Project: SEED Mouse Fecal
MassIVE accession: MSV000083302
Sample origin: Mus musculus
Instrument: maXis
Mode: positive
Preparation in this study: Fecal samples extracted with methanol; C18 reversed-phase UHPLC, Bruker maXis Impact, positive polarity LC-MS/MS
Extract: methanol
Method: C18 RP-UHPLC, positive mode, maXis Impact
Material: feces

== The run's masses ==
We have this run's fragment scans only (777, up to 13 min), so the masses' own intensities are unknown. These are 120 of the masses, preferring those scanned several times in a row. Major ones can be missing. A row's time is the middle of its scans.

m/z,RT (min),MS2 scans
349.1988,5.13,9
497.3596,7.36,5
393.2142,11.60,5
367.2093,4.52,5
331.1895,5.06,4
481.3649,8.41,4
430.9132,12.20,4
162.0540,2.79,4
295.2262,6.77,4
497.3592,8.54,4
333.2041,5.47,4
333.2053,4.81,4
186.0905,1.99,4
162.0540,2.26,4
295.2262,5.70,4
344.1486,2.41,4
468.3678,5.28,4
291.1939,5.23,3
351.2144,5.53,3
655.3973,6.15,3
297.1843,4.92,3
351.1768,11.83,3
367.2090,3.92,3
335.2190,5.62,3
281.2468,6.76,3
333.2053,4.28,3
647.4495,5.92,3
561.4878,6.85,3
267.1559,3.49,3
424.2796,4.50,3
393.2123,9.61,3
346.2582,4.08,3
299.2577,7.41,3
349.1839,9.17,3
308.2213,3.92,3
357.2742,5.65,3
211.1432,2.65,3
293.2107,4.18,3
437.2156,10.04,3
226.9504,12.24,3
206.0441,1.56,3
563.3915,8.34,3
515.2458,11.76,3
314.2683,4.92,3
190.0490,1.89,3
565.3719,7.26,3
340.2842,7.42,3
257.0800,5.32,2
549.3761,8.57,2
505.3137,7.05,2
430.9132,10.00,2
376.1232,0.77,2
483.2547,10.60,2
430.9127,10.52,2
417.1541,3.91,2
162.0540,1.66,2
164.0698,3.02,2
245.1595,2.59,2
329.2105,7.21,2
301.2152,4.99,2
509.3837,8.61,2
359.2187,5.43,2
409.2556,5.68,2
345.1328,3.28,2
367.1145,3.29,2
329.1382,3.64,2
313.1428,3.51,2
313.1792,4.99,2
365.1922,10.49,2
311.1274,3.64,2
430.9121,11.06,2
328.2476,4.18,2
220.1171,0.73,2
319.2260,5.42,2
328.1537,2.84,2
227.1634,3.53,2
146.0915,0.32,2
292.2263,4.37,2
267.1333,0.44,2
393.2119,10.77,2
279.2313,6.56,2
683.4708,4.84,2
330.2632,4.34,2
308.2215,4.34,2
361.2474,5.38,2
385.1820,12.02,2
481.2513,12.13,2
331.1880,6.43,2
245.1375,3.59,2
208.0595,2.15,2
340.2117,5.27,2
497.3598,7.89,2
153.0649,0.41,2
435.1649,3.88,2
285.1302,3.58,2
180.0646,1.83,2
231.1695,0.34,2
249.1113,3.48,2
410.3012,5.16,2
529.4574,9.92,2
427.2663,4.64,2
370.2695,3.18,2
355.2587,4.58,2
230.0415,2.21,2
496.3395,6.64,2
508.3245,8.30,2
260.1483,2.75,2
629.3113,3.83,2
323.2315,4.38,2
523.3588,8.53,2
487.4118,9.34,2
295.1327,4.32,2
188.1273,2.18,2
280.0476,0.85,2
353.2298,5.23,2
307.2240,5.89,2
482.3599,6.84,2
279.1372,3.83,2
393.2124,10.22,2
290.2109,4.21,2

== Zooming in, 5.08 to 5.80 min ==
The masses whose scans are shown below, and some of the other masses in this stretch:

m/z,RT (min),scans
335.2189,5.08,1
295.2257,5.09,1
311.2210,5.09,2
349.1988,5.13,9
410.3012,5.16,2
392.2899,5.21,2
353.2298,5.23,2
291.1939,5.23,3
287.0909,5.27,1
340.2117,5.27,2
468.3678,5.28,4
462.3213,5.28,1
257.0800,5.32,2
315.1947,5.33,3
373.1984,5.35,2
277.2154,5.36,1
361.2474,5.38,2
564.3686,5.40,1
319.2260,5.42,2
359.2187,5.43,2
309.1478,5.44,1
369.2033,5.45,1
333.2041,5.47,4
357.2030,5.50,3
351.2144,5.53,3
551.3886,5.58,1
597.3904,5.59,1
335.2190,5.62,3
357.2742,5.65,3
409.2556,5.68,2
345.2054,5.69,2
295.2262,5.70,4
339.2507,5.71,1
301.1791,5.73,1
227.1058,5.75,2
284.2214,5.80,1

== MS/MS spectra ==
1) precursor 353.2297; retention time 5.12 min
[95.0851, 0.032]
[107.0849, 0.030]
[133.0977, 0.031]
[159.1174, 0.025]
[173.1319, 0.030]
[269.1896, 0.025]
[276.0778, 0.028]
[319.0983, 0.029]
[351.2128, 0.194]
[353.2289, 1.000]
Best ion formula, uncertain: C20H33O5+. A better scan would help confirm this.

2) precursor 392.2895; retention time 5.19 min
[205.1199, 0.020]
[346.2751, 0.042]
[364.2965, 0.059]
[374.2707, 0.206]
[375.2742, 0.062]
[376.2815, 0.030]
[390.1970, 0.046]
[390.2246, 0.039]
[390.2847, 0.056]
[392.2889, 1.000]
No confident match or formula.

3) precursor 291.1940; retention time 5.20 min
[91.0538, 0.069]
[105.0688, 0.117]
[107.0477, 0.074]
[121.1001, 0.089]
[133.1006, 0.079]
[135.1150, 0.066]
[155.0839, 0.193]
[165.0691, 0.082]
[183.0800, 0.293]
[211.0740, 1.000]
Ion formula C18H27O3+; adduct and structure open. A better scan would help confirm this. Much of the strong signal is not assigned to this ion.

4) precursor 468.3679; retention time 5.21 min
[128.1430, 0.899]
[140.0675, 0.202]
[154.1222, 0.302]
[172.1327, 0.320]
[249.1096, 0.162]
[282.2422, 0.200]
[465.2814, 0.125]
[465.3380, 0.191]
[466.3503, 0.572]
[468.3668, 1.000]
Best ion formula, uncertain: C27H50NO5+. Estimated probability 0.53.
Assigned peaks: 128.1430 C8H18N+ | 154.1222 C9H16NO+ | 172.1327 C9H18NO2+ | 249.1096 C14H17O4+ | 282.2422 C17H32NO2+ | 468.3668 C27H50NO5+ (precursor)

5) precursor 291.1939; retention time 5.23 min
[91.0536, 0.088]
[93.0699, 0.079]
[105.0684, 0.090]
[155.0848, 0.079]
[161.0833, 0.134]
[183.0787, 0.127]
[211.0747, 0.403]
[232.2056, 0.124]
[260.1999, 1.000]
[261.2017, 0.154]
Ion formula C18H27O3+; adduct and structure open. A better scan would help confirm this. Much of the strong signal is not assigned to this ion.

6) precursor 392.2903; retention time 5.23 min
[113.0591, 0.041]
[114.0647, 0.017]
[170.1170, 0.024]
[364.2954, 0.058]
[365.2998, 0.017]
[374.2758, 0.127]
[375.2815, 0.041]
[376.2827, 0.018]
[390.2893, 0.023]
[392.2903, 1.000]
Mass differences fit CO to 364.2954. Low-mass fragments fit 170.1170 C9H16NO2+, 113.0591 C6H9O2+.

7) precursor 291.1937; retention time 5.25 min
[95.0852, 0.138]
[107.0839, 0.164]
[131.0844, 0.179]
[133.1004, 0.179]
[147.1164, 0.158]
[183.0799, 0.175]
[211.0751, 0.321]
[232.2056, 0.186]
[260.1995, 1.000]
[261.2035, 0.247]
Best ion formula, uncertain: C18H27O3+. A better scan would help confirm this. Much of the strong signal is not assigned to this ion.

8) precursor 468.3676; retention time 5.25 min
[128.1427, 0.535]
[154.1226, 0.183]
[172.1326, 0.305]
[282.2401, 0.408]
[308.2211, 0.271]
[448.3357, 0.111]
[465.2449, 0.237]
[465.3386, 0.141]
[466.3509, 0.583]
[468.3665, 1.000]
Ranked ion formulas (unconfirmed): C27H50NO5+ 0.64. If C27H50NO5+: assigned ions: 308.2211 C18H30NO3+, 282.2401 C17H32NO2+, 172.1326 C9H18NO2+, 154.1226 C9H16NO+.

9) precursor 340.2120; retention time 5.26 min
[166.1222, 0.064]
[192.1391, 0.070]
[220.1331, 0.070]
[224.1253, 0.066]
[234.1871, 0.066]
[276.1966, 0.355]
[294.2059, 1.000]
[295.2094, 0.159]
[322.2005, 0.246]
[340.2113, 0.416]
Ion formula C18H30NO5+; adduct and structure open. A better scan would help confirm this. Estimated probability 0.92.
Assigned peaks: 166.1222 C10H16NO+ | 294.2059 C17H28NO3+ loss of CH2O2 | 322.2005 C18H28NO4+ loss of H2O | 340.2113 C18H30NO5+ (precursor)

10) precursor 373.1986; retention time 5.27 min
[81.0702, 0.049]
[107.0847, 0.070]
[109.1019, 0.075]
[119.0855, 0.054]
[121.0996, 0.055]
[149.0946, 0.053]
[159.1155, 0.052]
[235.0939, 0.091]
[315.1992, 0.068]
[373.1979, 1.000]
Low-mass fragments fit 159.1155 C12H15+, 119.0855 C9H11+, 107.0847 C8H11+, 81.0702 C6H9+.

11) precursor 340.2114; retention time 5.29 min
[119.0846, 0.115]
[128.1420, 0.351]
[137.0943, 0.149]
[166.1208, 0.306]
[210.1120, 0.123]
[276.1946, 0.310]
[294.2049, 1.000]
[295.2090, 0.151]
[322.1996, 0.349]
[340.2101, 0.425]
Ion formula C18H30NO5+; adduct and structure open. Estimated probability 0.95.
Assigned peaks: 119.0846 C9H11+ | 128.1420 C8H18N+ | 166.1208 C10H16NO+ | 210.1120 C11H16NO3+ | 276.1946 C17H26NO2+ loss of CH2O2 + H2O | 294.2049 C17H28NO3+ loss of CH2O2 | 322.1996 C18H28NO4+ loss of H2O | 340.2101 C18H30NO5+ (precursor)

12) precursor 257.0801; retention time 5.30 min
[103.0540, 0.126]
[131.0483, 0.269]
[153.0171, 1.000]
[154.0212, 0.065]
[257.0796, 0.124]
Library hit: Pinocembrin; C15H12O4; [M+H]+; O=C1CC(c2ccccc2)Oc2cc(O)cc(O)c21. Regioisomers cannot be ruled out by MS2. Compound class: Flavonoids.
Assigned peaks: 103.0540 C8H7+ | 131.0483 C9H7O+ | 153.0171 C7H5O4+ | 257.0796 C15H13O4+ (precursor)

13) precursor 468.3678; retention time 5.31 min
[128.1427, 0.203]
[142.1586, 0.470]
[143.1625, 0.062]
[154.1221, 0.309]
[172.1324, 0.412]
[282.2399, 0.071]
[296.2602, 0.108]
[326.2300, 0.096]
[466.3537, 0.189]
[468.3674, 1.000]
Ranked ion formulas (unconfirmed): C27H50NO5+ 0.79. If C27H50NO5+: assigned ions: 326.2300 C18H32NO4+, 282.2399 C17H32NO2+, 172.1324 C9H18NO2+, 154.1221 C9H16NO+.

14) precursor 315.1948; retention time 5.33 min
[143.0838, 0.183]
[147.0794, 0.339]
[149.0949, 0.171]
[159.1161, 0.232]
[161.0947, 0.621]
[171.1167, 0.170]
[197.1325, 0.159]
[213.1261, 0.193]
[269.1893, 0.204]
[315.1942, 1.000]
Ion formula C20H27O3+; adduct and structure open. Estimated probability 1.00. Class: Prenol lipids.
Assigned peaks: 143.0838 C11H11+ | 147.0794 C10H11O+ | 149.0949 C10H13O+ | 159.1161 C12H15+ | 161.0947 C11H13O+ | 171.1167 C13H15+ | 213.1261 C15H17O+ | 269.1893 C19H25O+ loss of CH2O2 | 315.1942 C20H27O3+ (precursor)

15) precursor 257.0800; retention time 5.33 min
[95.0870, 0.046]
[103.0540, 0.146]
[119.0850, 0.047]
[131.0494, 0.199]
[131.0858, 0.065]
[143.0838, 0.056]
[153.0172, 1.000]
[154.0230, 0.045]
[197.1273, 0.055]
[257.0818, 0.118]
Likely formula C15H12O4 ([M+H]+, ion C15H13O4+). A better scan would help confirm this. Estimated probability 0.93.
Assigned peaks: 103.0540 C8H7+ | 131.0494 C9H7O+ | 143.0838 C11H11+ | 153.0172 C7H5O4+ | 257.0818 C15H13O4+ (precursor)
Candidates for C15H12O4 [M+H]+, with the chance of each: O=C1CC(=C2C=CCC=C2)Oc2cc(O)cc(O)c21 (in silico) (11%) | O=C1C=C(O)CC(=O)C1=C(O)C=Cc1ccccc1 (in silico) (7%) | other (82%)

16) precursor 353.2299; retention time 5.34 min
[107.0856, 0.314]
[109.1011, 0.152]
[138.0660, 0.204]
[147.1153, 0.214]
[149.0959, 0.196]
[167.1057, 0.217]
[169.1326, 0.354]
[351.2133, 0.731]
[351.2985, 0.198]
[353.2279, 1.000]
Low-mass fragments fit 169.1326 C9H17N2O+, 149.0959 C10H13O+, 147.1153 C11H15+, 109.1011 C8H13+, 107.0856 C8H11+.

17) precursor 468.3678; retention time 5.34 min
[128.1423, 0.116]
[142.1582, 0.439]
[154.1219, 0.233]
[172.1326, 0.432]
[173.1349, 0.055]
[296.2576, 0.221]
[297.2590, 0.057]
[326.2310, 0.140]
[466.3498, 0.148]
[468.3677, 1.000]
C27H50NO5+ fits the precursor's mass; [M+H]+ of C27H49NO5. Structure not assigned.
Assigned peaks: 128.1423 C8H18N+ | 142.1582 C9H20N+ | 154.1219 C9H16NO+ | 172.1326 C9H18NO2+ | 296.2576 C18H34NO2+ | 326.2310 C18H32NO4+ | 468.3677 C27H50NO5+ (precursor)

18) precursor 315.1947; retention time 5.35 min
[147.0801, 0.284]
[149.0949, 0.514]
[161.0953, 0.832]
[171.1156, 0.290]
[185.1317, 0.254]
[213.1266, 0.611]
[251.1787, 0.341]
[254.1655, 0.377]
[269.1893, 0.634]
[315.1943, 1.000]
Ion formula C20H27O3+; adduct and structure open. Estimated probability 1.00. Class: Prenol lipids.
Assigned peaks: 147.0801 C10H11O+ | 149.0949 C10H13O+ | 161.0953 C11H13O+ | 171.1156 C13H15+ | 185.1317 C14H17+ | 213.1266 C15H17O+ | 251.1787 C19H23+ loss of CH2O2 + H2O | 254.1655 C18H22O+• | 269.1893 C19H25O+ loss of CH2O2 | 315.1943 C20H27O3+ (precursor)

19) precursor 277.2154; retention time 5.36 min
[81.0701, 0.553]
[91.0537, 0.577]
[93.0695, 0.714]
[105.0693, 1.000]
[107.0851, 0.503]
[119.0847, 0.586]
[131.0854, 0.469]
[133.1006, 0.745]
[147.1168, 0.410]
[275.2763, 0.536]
Ion formula C18H29O2+; adduct and structure open. Estimated probability 1.00.
Assigned peaks: 81.0701 C6H9+ | 91.0537 C7H7+ | 93.0695 C7H9+ | 105.0693 C8H9+ | 107.0851 C8H11+ | 119.0847 C9H11+ | 131.0854 C10H11+ | 147.1168 C11H15+

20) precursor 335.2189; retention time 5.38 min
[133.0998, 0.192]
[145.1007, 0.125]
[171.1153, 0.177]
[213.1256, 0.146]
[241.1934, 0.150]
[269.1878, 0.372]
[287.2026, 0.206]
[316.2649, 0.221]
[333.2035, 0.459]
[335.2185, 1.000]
Best ion formula, uncertain: C20H31O4+. This spectrum alone may not be enough to confirm it. Estimated probability 0.58.
Assigned peaks: 145.1007 C11H13+ | 171.1153 C13H15+ | 241.1934 C18H25+ loss of C2H6O4 | 269.1878 C19H25O+ | 335.2185 C20H31O4+ (precursor)

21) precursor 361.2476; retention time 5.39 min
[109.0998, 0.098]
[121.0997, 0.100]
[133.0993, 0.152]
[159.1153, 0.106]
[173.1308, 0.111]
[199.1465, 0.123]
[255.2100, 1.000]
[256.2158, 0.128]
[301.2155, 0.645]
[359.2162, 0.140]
Ranked ion formulas (unconfirmed): C21H33N2O3+ 0.48. Low-mass fragments fit 173.1308 C13H17+, 159.1153 C12H15+, 109.0998 C8H13+.

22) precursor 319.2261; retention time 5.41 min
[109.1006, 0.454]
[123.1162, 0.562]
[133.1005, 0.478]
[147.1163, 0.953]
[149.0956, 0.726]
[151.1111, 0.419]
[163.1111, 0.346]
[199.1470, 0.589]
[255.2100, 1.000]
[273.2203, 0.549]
Ion formula C20H31O3+; adduct and structure open. Estimated probability 1.00. Class: Prenol lipids.
Assigned peaks: 109.1006 C8H13+ | 123.1162 C9H15+ | 147.1163 C11H15+ | 149.0956 C10H13O+ | 151.1111 C10H15O+ | 163.1111 C11H15O+ | 199.1470 C15H19+ | 255.2100 C19H27+ loss of CH2O2 + H2O | 273.2203 C19H29O+ loss of CH2O2

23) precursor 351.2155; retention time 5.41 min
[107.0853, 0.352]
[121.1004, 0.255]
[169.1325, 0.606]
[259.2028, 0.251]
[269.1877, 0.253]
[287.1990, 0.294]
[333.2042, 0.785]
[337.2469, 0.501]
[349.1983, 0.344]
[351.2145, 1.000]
Ion formula C20H31O5+; adduct and structure open. Estimated probability 1.00.
Assigned peaks: 107.0853 C8H11+ | 121.1004 C9H13+ | 269.1877 C19H25O+ | 287.1990 C19H27O2+ loss of CH2O2 + H2O | 333.2042 C20H29O4+ loss of H2O | 351.2145 C20H31O5+ (precursor)

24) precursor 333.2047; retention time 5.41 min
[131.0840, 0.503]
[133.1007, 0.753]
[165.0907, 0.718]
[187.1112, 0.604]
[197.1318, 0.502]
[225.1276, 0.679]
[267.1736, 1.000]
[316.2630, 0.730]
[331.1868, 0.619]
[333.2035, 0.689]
Likely formula C20H28O4 ([M+H]+, ion C20H29O4+). Estimated probability 0.93.
Assigned peaks: 131.0840 C10H11+ | 165.0907 C10H13O2+ | 187.1112 C13H15O+ | 197.1318 C15H17+ | 267.1736 C19H23O+ | 333.2035 C20H29O4+ (precursor)
Candidates for C20H28O4 [M+H]+, with the chance of each: CC(C)(O)c1ccc2c(c1)C(O)CC1C(C)(C(=O)O)CCCC21C (9%) | CC(C)c1ccc2c(c1)C(OO)CC1C(C)(C(=O)O)CCCC21C (4%) | C=C1CCC2C(C)(CO)C(O)CCC2(C)C1C=CC1=CCOC1=O (4%) | other (83%)

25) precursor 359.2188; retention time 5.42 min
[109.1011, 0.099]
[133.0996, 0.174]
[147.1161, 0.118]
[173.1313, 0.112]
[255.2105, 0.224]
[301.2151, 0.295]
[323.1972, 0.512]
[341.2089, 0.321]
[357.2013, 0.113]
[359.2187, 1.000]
Likely formula C20H32O4 ([M+Na]+, ion C20H32NaO4+). Estimated probability 0.75.
Assigned peaks: 109.1011 C8H13+ | 147.1161 C11H15+ | 173.1313 C13H17+ | 255.2105 C19H27+ | 301.2151 C20H29O2+ | 359.2187 C20H32NaO4+ (precursor)

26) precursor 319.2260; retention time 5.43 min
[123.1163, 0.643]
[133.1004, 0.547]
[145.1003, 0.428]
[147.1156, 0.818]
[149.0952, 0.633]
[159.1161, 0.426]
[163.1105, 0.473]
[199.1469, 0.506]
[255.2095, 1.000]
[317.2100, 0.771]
Ion formula C20H31O3+; adduct and structure open. Estimated probability 1.00.
Assigned peaks: 123.1163 C9H15+ | 145.1003 C11H13+ | 147.1156 C11H15+ | 149.0952 C10H13O+ | 159.1161 C12H15+ | 163.1105 C11H15O+ | 199.1469 C15H19+ | 255.2095 C19H27+ loss of CH2O2 + H2O

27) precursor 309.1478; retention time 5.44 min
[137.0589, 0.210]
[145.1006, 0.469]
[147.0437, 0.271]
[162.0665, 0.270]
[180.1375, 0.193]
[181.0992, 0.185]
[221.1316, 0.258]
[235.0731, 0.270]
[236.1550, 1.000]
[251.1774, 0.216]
Best ion formula, uncertain: C20H21O3+. Estimated probability 0.70.
Assigned peaks: 137.0589 C8H9O2+ | 145.1006 C11H13+ | 147.0437 C9H7O2+ | 162.0665 C10H10O2+• | 181.0992 C14H13+ | 221.1316 C17H17+ loss of C3H4O3 | 235.0731 C16H11O2+ loss of C4H10O | 236.1550 C18H20+•

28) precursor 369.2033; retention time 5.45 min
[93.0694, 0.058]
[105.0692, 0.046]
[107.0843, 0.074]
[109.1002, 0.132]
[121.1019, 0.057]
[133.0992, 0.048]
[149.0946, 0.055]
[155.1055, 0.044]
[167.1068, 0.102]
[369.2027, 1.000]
Best ion formula, uncertain: C21H30NaO4+. Estimated probability 0.66.
Assigned peaks: 93.0694 C7H9+ | 105.0692 C8H9+ | 107.0843 C8H11+ | 109.1002 C8H13+ | 149.0946 C10H13O+ | 155.1055 C9H15O2+ | 369.2027 C21H30NaO4+ (precursor)
Candidates for C21H30O4 [M+Na]+, with the chance of each: Corticosterone, CC12CCC(=O)C=C1CCC1C2C(O)CC2(C)C(C(=O)CO)CCC12 (14%) | Algestone, CC(=O)C1(O)C(O)CC2C3CCC4=CC(=O)CCC4(C)C3CCC21C (5%) | other (81%)

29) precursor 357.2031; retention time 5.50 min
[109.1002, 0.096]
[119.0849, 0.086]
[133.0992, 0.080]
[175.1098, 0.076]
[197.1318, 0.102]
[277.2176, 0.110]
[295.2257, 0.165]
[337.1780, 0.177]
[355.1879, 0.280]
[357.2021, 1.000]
Likely formula C20H30O4 ([M+Na]+, ion C20H30NaO4+).

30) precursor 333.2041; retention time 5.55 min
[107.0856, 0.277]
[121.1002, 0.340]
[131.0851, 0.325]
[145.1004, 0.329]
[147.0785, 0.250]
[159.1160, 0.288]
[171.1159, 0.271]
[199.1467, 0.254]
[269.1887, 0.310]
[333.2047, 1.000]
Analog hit: 7-hydroxy-1,4a-dimethyl-9-oxo-7-propan-2-yl-2,3,4,4b,5,6,10,10a-octahydrophenanthrene-1-carboxylic acid | CC(C)C1(O)C=C2C(=O)CC3C(C)(C(=O)O)CCCC3(C)C2CC1 | [M+H-H2O]+ | delta +15.9949 | +O. 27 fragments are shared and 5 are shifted. Ion formula C20H29O4+. The formula is firmer than the structure.
Assigned peaks: 107.0856 C8H11+ | 121.1002 C9H13+ | 131.0851 C10H11+ | 145.1004 C11H13+ | 159.1160 C12H15+ | 171.1159 C13H15+ | 269.1887 C19H25O+ loss of CH2O2 + H2O | 333.2047 C20H29O4+ (precursor)

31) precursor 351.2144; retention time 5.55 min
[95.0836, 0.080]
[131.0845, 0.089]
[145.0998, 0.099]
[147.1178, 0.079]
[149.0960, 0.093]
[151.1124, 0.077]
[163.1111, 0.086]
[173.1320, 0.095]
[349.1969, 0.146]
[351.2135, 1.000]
Best ion formula, uncertain: C20H31O5+.

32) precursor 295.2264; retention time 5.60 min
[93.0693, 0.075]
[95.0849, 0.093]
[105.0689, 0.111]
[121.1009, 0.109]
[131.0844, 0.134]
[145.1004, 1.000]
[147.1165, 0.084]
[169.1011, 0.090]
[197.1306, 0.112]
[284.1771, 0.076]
Ion formula C18H31O3+; adduct and structure open. Estimated probability 0.99.
Assigned peaks: 93.0693 C7H9+ | 95.0849 C7H11+ | 105.0689 C8H9+ | 121.1009 C9H13+ | 131.0844 C10H11+ | 145.1004 C11H13+ | 147.1165 C11H15+ | 197.1306 C15H17+

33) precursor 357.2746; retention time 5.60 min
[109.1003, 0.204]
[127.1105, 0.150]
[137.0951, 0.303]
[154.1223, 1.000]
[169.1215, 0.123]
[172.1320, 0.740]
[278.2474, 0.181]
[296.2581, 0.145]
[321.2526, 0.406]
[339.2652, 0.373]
Best ion formula, uncertain: C19H37N2O4+. Estimated probability 0.55.
Assigned peaks: 109.1003 C8H13+ | 127.1105 C8H15O+ | 137.0951 C9H13O+ | 154.1223 C9H16NO+ | 169.1215 C10H17O2+ | 172.1320 C9H18NO2+ | 278.2474 C18H32NO+ loss of CH5NO3 | 296.2581 C18H34NO2+ loss of CH3NO2 | 321.2526 C19H33N2O2+ loss of 2 H2O

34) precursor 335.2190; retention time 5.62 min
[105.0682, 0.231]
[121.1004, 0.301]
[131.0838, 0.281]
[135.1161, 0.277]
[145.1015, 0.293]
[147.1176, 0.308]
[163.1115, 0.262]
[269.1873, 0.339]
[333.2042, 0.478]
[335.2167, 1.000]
Best ion formula, uncertain: C18H32NaO4+. A better scan would help confirm this. Estimated probability 0.82.
Assigned peaks: 121.1004 C9H13+ | 131.0838 C10H11+ | 135.1161 C10H15+ | 163.1115 C11H15O+ | 335.2167 C18H32NaO4+ (precursor)

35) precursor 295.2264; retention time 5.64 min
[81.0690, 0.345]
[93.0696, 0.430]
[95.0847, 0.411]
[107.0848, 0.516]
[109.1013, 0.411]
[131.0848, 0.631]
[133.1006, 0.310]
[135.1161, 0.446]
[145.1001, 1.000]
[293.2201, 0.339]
Ion formula C18H31O3+; adduct and structure open. Estimated probability 0.99.
Assigned peaks: 81.0690 C6H9+ | 93.0696 C7H9+ | 95.0847 C7H11+ | 107.0848 C8H11+ | 109.1013 C8H13+ | 131.0848 C10H11+ | 135.1161 C10H15+ | 145.1001 C11H13+

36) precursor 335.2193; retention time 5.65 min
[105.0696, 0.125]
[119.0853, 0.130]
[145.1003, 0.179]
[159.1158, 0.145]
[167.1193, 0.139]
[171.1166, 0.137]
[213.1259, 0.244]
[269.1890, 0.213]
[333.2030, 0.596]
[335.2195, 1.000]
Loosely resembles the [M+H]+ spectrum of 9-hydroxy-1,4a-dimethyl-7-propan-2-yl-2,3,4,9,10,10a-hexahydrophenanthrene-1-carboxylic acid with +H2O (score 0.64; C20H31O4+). Ranked ion formulas (unconfirmed): C20H31O4+ 0.31. Low-mass fragments fit 159.1158 C12H15+, 145.1003 C11H13+, 119.0853 C9H11+, 105.0696 C8H9+.

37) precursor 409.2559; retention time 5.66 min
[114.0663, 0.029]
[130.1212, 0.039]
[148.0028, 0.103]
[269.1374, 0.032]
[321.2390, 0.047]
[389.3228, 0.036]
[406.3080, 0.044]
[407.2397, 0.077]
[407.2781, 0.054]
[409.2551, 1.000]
Best ion formula, uncertain: C23H37O6+. A better scan would help confirm this.

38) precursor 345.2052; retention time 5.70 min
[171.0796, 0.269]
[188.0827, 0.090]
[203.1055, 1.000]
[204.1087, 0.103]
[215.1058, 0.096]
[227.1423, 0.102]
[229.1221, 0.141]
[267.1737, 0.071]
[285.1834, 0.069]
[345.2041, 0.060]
Likely formula C21H28O4 ([M+H]+, ion C21H29O4+). Estimated probability 0.94. Class: Prenol lipids.
Assigned peaks: 171.0796 C12H11O+ | 203.1055 C13H15O2+ | 215.1058 C14H15O2+ | 227.1423 C16H19O+ | 229.1221 C15H17O2+ | 267.1737 C19H23O+ loss of C2H6O3 | 285.1834 C19H25O2+ loss of C2H4O2 | 345.2041 C21H29O4+ (precursor)
Candidates for C21H28O4 [M+H]+, with the chance of each: Methyl 15-hydroxy-7-oxodehydroabietate, COC(=O)C1(C)CCCC2(C)c3ccc(C(C)(C)O)cc3C(=O)CC12 (38%) | COC(=O)C1(C)CCCC2(C)c3cc(OC)c(C(C)=O)cc3CCC12 (27%) | COC(=O)C1(C)CCCC2(C)c3cc(O)c(C(C)C)cc3C(=O)CC12 (5%) | other (30%)

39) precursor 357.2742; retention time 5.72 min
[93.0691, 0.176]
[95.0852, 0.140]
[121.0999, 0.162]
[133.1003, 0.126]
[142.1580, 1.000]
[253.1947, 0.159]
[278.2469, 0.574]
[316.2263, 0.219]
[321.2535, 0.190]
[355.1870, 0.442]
Best ion formula, uncertain: C22H38NaO2+. May be an in-source fragment. Much of the strong signal is not assigned to this ion.

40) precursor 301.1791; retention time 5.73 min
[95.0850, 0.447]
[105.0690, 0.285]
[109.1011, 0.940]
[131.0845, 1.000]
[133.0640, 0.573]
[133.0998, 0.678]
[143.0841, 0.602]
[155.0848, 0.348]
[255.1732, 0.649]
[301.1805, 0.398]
Level 3: related to the [M+H-H2O]+ ion of 7-hydroxy-1,4a-dimethyl-9-oxo-7-propan-2-yl-2,3,4,4b,5,6,10,10a-octahydrophenanthrene-1-carboxylic acid, CC(C)C1(O)C=C2C(=O)CC3C(C)(C(=O)O)CCCC3(C)C2CC1, with -CH4 (-16.0313 Da). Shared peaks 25, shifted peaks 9. That gives C19H25O3+. The formula is firmer than the structure.
Assigned peaks: 105.0690 C8H9+ | 109.1011 C8H13+ | 131.0845 C10H11+ | 133.0640 C9H9O+ | 143.0841 C11H11+ | 155.0848 C12H11+ | 255.1732 C18H23O+ loss of CH2O2 | 301.1805 C19H25O3+ (precursor)

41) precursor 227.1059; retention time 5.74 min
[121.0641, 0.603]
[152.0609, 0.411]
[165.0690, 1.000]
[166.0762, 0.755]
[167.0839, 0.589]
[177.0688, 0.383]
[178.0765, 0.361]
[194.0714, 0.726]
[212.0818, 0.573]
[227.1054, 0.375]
[M+H]+ of C15H14O2; best candidate, uncertain: Pinosylvin methyl ether, COc1cc(O)cc(C=Cc2ccccc2)c1. Estimated probability 0.62. Class: Stilbenes.
Assigned peaks: 121.0641 C8H9O+ | 152.0609 C12H8+• | 165.0690 C13H9+ loss of C2H6O2 | 166.0762 C13H10+• | 167.0839 C13H11+ loss of C2H4O2 | 177.0688 C14H9+ | 178.0765 C14H10+• | 194.0714 C14H10O+• | 212.0818 C14H12O2+• | 227.1054 C15H15O2+ (precursor)
Candidates for C15H14O2 [M+H]+, with the chance of each: Pinosylvin methyl ether, COc1cc(O)cc(C=Cc2ccccc2)c1 (62%) | 5-methoxy-2-[(E)-2-phenylethenyl]phenol, COc1ccc(C=Cc2ccccc2)c(O)c1 (6%) | other (32%)

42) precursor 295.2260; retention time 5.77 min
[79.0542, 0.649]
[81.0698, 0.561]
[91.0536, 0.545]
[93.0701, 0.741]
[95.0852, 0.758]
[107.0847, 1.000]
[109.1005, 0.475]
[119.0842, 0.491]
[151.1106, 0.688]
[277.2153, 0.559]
Ion formula C18H31O3+; adduct and structure open. Estimated probability 1.00. Class: Fatty Acyls.
Assigned peaks: 79.0542 C6H7+ | 81.0698 C6H9+ | 91.0536 C7H7+ | 93.0701 C7H9+ | 95.0852 C7H11+ | 107.0847 C8H11+ | 109.1005 C8H13+ | 119.0842 C9H11+ | 151.1106 C10H15O+ | 277.2153 C18H29O2+ loss of H2O

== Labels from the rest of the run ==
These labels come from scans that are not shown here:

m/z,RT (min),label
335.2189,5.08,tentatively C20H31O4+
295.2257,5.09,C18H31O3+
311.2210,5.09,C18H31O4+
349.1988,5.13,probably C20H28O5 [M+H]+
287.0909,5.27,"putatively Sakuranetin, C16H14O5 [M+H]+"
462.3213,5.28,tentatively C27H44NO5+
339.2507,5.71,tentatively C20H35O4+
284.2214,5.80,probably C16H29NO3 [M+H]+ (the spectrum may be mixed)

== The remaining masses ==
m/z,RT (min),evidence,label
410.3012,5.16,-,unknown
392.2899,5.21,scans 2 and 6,unknown
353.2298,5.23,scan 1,tentatively C20H33O5+
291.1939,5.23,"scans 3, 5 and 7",probably C18H27O3+ (the spectrum may be mixed)
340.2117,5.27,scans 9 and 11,probably C18H30NO5+
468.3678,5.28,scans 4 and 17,probably C27H49NO5 [M+H]+
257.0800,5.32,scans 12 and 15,"putatively Pinocembrin, C15H12O4 [M+H]+"
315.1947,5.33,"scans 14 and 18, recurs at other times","C20H27O3+ (perhaps background, or a peak's tail)"
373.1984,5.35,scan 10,unknown
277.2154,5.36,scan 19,C18H29O2+
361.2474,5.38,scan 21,unknown
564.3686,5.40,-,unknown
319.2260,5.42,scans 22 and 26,C20H31O3+
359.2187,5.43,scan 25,probably C20H32O4 [M+Na]+
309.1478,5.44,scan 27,tentatively C20H21O3+
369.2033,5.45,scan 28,tentatively C21H30NaO4+
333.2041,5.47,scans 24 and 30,probably C20H28O4 [M+H]+
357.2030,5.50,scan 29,probably C20H30O4 [M+Na]+
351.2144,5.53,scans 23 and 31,C20H31O5+
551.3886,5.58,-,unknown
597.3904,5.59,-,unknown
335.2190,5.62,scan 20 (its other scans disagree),tentatively C20H31O4+
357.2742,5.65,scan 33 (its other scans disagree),tentatively C19H37N2O4+
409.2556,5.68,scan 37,tentatively C23H37O6+
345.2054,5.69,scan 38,probably C21H28O4 [M+H]+
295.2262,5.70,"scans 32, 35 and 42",C18H31O3+
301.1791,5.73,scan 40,C19H25O3+
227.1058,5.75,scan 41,"tentatively Pinosylvin methyl ether, C15H14O2 [M+H]+"